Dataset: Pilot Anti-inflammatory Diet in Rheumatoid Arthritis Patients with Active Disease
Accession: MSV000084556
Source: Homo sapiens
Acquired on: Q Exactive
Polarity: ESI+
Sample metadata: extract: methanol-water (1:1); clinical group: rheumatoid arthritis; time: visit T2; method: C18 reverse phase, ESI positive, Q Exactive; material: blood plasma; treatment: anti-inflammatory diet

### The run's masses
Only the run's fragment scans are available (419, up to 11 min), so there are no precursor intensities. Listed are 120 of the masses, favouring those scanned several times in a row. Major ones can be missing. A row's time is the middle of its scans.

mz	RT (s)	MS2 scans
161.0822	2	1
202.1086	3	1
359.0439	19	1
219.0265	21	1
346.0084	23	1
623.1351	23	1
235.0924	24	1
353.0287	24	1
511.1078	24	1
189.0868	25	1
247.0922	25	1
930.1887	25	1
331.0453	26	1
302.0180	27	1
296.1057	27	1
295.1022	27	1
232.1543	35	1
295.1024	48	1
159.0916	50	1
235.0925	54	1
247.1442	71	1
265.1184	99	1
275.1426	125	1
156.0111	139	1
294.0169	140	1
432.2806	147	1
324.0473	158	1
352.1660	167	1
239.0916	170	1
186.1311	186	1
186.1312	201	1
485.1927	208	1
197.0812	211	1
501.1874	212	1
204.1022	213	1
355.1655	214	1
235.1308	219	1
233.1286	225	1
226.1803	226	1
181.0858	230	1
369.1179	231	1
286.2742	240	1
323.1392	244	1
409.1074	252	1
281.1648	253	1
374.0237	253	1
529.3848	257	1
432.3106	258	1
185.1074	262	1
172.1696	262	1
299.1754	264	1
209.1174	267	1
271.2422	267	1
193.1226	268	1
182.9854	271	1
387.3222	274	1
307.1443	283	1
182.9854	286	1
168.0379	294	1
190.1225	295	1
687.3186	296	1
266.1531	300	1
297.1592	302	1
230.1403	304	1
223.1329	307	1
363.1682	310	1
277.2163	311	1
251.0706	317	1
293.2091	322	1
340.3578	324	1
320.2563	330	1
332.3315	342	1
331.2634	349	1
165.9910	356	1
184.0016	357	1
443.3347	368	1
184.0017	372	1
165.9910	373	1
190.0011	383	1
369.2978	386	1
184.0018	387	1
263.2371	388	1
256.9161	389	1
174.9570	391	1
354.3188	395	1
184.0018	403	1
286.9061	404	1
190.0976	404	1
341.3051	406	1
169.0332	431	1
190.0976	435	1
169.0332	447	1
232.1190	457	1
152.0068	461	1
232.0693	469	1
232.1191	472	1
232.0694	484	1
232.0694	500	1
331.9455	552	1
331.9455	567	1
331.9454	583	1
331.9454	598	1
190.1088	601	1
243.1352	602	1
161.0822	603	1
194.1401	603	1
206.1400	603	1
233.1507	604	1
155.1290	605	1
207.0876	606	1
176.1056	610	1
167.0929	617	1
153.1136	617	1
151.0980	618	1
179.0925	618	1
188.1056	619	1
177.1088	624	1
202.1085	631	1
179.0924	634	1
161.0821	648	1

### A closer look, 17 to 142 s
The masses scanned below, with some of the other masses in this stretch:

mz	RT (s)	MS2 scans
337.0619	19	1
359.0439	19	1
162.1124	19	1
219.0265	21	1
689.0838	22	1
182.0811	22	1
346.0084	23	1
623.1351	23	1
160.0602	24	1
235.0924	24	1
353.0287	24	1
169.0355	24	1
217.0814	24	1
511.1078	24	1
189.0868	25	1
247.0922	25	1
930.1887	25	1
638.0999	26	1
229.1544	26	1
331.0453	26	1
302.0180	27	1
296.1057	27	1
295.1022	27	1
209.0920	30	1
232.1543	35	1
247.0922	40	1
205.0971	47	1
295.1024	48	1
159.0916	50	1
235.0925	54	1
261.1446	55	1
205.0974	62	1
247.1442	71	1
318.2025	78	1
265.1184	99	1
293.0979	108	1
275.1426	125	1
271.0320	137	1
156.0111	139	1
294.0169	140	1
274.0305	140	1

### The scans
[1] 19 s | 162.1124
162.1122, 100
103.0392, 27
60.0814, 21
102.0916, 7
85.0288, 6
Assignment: Ion formula C7H16NO3+; adduct and structure open.
Annotated peaks: 162.1122 = C7H16NO3+ (precursor) | 103.0392 = C4H7O3+ (loss of C3H9N) | 102.0916 = C5H12NO+ (loss of C2H4O2) | 85.0288 = C4H5O2+ | 60.0814 = C3H10N+

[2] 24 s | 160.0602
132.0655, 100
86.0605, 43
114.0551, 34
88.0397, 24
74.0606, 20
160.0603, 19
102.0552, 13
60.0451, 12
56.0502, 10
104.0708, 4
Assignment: Ion formula C6H10NO4+; adduct and structure open. May be an in-source fragment.
Annotated peaks: 160.0603 = C6H10NO4+ (precursor) | 132.0655 = C5H10NO3+ (loss of CO) | 114.0551 = C5H8NO2+ (loss of CH2O2) | 102.0552 = C4H8NO2+ (loss of C2H2O2) | 88.0397 = C3H6NO2+ (loss of C3H4O2) | 86.0605 = C4H8NO+ (loss of C2H2O3) | 74.0606 = C3H8NO+ (loss of C3H2O3) | 60.0451 = C2H6NO+ | 56.0502 = C3H6N+

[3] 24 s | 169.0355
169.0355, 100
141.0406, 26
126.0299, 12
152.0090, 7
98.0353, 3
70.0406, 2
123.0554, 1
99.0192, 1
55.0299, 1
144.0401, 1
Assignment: Putatively Uric acid (C5H4N4O3, [M+H]+): O=c1[nH]c(=O)c2[nH]c(=O)[nH]c2[nH]1.
Annotated peaks: 169.0355 = C5H5N4O3+ (precursor) | 141.0406 = C4H5N4O2+ (loss of CO) | 126.0299 = C4H4N3O2+ (loss of HNCO) | 99.0192 = C3H3N2O2+ (loss of C2H2N2O) | 98.0353 = C3H4N3O+ (loss of C2HNO2)

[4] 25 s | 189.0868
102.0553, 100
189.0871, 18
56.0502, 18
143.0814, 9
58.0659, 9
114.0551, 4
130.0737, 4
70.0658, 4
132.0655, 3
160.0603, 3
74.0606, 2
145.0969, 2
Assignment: Ion formula C7H13N2O4+; adduct and structure open.
Annotated peaks: 189.0871 = C7H13N2O4+ (precursor) | 143.0814 = C6H11N2O2+ (loss of CH2O2) | 114.0551 = C5H8NO2+ (loss of C2H5NO2) | 102.0553 = C4H8NO2+ (loss of C3H5NO2) | 58.0659 = C3H8N+ | 56.0502 = C3H6N+

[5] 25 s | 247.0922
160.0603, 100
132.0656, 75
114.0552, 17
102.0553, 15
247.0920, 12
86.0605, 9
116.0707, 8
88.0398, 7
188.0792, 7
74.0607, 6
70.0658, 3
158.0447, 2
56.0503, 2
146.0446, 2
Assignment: Ion formula C9H15N2O6+; adduct and structure open.
Annotated peaks: 247.0920 = C9H15N2O6+ (precursor) | 160.0603 = C6H10NO4+ (loss of C3H5NO2) | 132.0656 = C5H10NO3+ | 116.0707 = C5H10NO2+ | 114.0552 = C5H8NO2+ | 102.0553 = C4H8NO2+ | 88.0398 = C3H6NO2+ | 86.0605 = C4H8NO+ | 74.0607 = C3H8NO+
Possible structures (probability): O=C(O)CN(CO)CCN(CC(=O)O)CC(=O)O as [M+H-H2O]+: 17% | C=[N+](CCN(CC(=O)O)CC(=O)O)CC(=O)O as [M]+: 6% | something else: 77%

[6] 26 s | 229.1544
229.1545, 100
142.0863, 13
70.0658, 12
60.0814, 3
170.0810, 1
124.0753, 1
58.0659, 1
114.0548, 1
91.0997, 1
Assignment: Likely Tmap, CC(C(=O)N1CCCC1C(=O)[O-])[N+](C)(C)C (C11H21N2O3, [M]+).
Annotated peaks: 229.1545 = C11H21N2O3+ (precursor) | 170.0810 = C8H12NO3+ (loss of C3H9N) | 142.0863 = C7H12NO2+ (loss of C4H9NO) | 124.0753 = C7H10NO+ | 114.0548 = C5H8NO2+ | 70.0658 = C4H8N+ pyrrolinium (proline/pyrrolidine immonium) | 60.0814 = C3H10N+ protonated trimethylamine | 58.0659 = C3H8N+
Possible structures for C11H20N2O3 [M]+ (probability): Tmap, CC(C(=O)N1CCCC1C(=O)[O-])[N+](C)(C)C: 71% | something else: 29%

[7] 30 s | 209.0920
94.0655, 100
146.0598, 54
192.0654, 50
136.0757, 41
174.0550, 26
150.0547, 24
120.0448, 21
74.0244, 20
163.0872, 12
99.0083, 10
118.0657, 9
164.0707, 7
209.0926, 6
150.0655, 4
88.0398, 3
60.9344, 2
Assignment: Kynurenine, C10H12N2O3, [M+H]+, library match (level 2). SMILES Nc1ccccc1C(=O)CC(N)C(=O)O.
Annotated peaks: 209.0926 = C10H13N2O3+ (precursor) | 192.0654 = C10H10NO3+ (loss of NH3) | 174.0550 = C10H8NO2+ (loss of H2O + NH3) | 164.0707 = C9H10NO2+ (loss of CH3NO) | 163.0872 = C9H11N2O+ (loss of CH2O2) | 150.0547 = C8H8NO2+ (loss of C2H5NO) | 146.0598 = C9H8NO+ (loss of CH5NO2) | 136.0757 = C8H10NO+ (*CC(=O)c1ccccc1N) | 120.0448 = C7H6NO+ (*C(=O)c1ccccc1N) | 118.0657 = C8H8N+ (loss of C2H5NO3) | 99.0083 = C4H3O3+ | 94.0655 = C6H8N+ (*c1ccccc1N) | 88.0398 = C3H6NO2+ | 74.0244 = C2H4NO2+

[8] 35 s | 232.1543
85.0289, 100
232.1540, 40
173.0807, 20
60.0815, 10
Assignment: Level 3: CAR 4:0 | C11H21NO4 | [M+H]+. Branching and the place of the chain on the backbone are not determined.
Annotated peaks: 232.1540 = C11H22NO4+ (precursor) | 173.0807 = C8H13O4+ (loss of C3H9N) | 85.0289 = C4H5O2+ | 60.0815 = C3H10N+

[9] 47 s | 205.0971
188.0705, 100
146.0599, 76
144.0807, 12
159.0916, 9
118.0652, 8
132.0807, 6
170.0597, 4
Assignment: Putatively Tryptophan (C11H12N2O2, [M+H]+): NC(Cc1c[nH]c2ccccc12)C(=O)O The isomer O=C(O)CNCc1c[nH]c2ccccc12 fits about as well.
Annotated peaks: 188.0705 = C11H10NO2+ (loss of NH3) | 170.0597 = C11H8NO+ (loss of H2O + NH3) | 159.0916 = C10H11N2+ (loss of CH2O2) | 146.0599 = C9H8NO+ (loss of C2H5NO) | 144.0807 = C10H10N+ (loss of CH3NO2) | 132.0807 = C9H10N+ (loss of C2H3NO2) | 118.0652 = C8H8N+ (loss of C3H5NO2)

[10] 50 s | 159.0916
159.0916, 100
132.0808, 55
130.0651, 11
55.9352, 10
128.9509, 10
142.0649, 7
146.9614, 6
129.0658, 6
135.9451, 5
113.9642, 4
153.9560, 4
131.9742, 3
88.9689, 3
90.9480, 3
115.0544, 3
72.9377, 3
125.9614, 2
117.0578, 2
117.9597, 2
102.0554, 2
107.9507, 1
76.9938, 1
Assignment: Ion formula C10H11N2+; adduct and structure open.
Annotated peaks: 159.0916 = C10H11N2+ (precursor) | 142.0649 = C10H8N+ (loss of NH3) | 132.0808 = C9H10N+ (loss of HCN) | 130.0651 = C9H8N+ (loss of CH3N) | 115.0544 = C9H7+ (loss of CH4N2)

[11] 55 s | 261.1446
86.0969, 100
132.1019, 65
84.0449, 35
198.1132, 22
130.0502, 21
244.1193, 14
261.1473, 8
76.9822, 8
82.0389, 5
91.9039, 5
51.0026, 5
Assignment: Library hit: gamma-Glutamylleucine; C11H20N2O5; [M+H]+; CC(C)CC(NC(=O)CCC(N)C(=O)O)C(=O)O. A positional isomer or stereoisomer could give the same spectrum.
Annotated peaks: 261.1473 = C11H21N2O5+ (precursor) | 244.1193 = C11H18NO5+ (loss of NH3) | 198.1132 = C10H16NO3+ (loss of CH5NO2) | 132.1019 = C6H14NO2+ | 130.0502 = C5H8NO3+ | 86.0969 = C5H12N+ | 84.0449 = C4H6NO+

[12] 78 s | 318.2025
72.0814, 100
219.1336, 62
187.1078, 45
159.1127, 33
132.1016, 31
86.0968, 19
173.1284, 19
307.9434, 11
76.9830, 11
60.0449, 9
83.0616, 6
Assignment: C14H28N3O5+; most likely C14H27N3O5 as [M+H]+. No structure assigned.
Annotated peaks: 219.1336 = C9H19N2O4+ (loss of C5H9NO) | 187.1078 = C8H15N2O3+ | 173.1284 = C8H17N2O2+ | 159.1127 = C7H15N2O2+ | 132.1016 = C6H14NO2+ | 86.0968 = C5H12N+ | 72.0814 = C4H10N+ | 60.0449 = C2H6NO+

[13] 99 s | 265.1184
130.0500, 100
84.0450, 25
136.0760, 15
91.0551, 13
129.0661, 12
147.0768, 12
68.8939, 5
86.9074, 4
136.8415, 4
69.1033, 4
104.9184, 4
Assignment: [M+H]+, C13H16N2O4, NC(=O)CCC(NC(=O)Cc1ccccc1)C(=O)O, Phenylacetylglutamine [level 2].
Annotated peaks: 147.0768 = C5H11N2O3+ (*NC(CCC(N)=O)C(=O)O) | 136.0760 = C8H10NO+ (*NC(=O)Cc1ccccc1) | 130.0500 = C5H8NO3+ (*C(CCC(N)=O)C(=O)O) | 129.0661 = C5H9N2O2+ | 91.0551 = C7H7+ benzyl/tropylium | 84.0450 = C4H6NO+

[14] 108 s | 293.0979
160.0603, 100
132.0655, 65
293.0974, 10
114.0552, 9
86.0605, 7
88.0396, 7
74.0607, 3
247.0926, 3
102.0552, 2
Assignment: Putatively EDTA (C10H16N2O8, [M+H]+): O=C(O)CN(CCN(CC(=O)O)CC(=O)O)CC(=O)O.
Annotated peaks: 293.0974 = C10H17N2O8+ (precursor) | 247.0926 = C9H15N2O6+ (loss of CH2O2) | 160.0603 = C6H10NO4+ (*CCN(CC(=O)O)CC(=O)O) | 132.0655 = C5H10NO3+ | 114.0552 = C5H8NO2+ | 102.0552 = C4H8NO2+ | 88.0396 = C3H6NO2+ | 86.0605 = C4H8NO+ | 74.0607 = C3H8NO+

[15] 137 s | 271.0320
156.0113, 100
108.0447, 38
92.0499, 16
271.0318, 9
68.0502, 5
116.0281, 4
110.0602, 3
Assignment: [M+H]+, C9H10N4O2S2, Cc1nnc(NS(=O)(=O)c2ccc(N)cc2)s1, sulfamethizole [level 2].
Annotated peaks: 271.0318 = C9H11N4O2S2+ (precursor) | 156.0113 = C6H6NO2S+ (*S(=O)(=O)c1ccc(N)cc1) | 116.0281 = C3H6N3S+ | 110.0602 = C6H8NO+ | 108.0447 = C6H6NO+ | 92.0499 = C6H6N+ (*c1ccc(N)cc1) | 68.0502 = C4H6N+

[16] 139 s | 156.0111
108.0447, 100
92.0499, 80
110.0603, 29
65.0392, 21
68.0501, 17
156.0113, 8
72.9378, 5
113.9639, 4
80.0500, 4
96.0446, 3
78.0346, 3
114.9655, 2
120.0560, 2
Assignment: Ion formula C6H6NO2S+; adduct and structure open.
Annotated peaks: 156.0113 = C6H6NO2S+ (precursor) | 113.9639 = C3NO2S+ (loss of C3H6) | 108.0447 = C6H6NO+ (loss of OS) | 92.0499 = C6H6N+ (loss of O2S) | 68.0501 = C4H6N+ (loss of C2O2S) | 65.0392 = C5H5+ (loss of CHNO2S)

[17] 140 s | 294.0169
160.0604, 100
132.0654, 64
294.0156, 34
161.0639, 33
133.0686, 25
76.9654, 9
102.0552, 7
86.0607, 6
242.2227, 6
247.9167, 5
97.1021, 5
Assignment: Low-mass fragments fit 86.0607 C4H8NO+.

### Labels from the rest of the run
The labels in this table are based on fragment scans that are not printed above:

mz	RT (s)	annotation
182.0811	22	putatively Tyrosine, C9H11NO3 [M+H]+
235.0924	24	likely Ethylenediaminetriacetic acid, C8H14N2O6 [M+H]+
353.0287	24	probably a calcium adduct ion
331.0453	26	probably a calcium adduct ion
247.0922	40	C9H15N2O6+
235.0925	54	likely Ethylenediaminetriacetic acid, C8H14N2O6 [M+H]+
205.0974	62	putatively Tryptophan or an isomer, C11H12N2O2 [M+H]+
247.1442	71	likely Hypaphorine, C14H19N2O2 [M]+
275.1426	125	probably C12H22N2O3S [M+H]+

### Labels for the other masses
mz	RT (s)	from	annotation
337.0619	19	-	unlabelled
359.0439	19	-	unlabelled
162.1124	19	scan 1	C7H16NO3+
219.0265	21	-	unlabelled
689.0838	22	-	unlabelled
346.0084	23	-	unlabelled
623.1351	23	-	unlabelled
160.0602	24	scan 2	C6H10NO4+
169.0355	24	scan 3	putatively Uric acid, C5H4N4O3 [M+H]+
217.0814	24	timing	probably [M+H-H2O]+ of the molecule that gives 235.0924 (likely Ethylenediaminetriacetic acid)
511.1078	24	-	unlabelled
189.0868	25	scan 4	C7H13N2O4+
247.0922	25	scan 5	C9H15N2O6+
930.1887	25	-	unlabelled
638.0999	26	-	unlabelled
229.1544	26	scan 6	likely Tmap, C11H21N2O3 [M]+
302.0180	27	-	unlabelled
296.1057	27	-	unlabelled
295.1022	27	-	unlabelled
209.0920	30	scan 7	putatively Kynurenine, C10H12N2O3 [M+H]+
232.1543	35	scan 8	CAR 4:0, C11H21NO4 [M+H]+
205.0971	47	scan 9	putatively Tryptophan or an isomer, C11H12N2O2 [M+H]+
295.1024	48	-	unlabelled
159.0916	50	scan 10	C10H11N2+
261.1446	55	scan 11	putatively gamma-Glutamylleucine or an isomer, C11H20N2O5 [M+H]+
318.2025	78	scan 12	probably C14H27N3O5 [M+H]+
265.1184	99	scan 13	putatively Phenylacetylglutamine, C13H16N2O4 [M+H]+
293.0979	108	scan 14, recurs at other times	putatively EDTA, C10H16N2O8 [M+H]+, usually a lab contaminant (perhaps background, or a peak's tail)
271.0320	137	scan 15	putatively sulfamethizole, C9H10N4O2S2 [M+H]+, often an added standard
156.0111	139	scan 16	C6H6NO2S+
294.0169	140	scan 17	unlabelled
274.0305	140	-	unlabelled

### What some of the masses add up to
- At 24 s, 2 masses probably come from one molecule, likely Ethylenediaminetriacetic acid (C8H14N2O6): 235.0924 [M+H]+ and 217.0814 [M+H-H2O]+.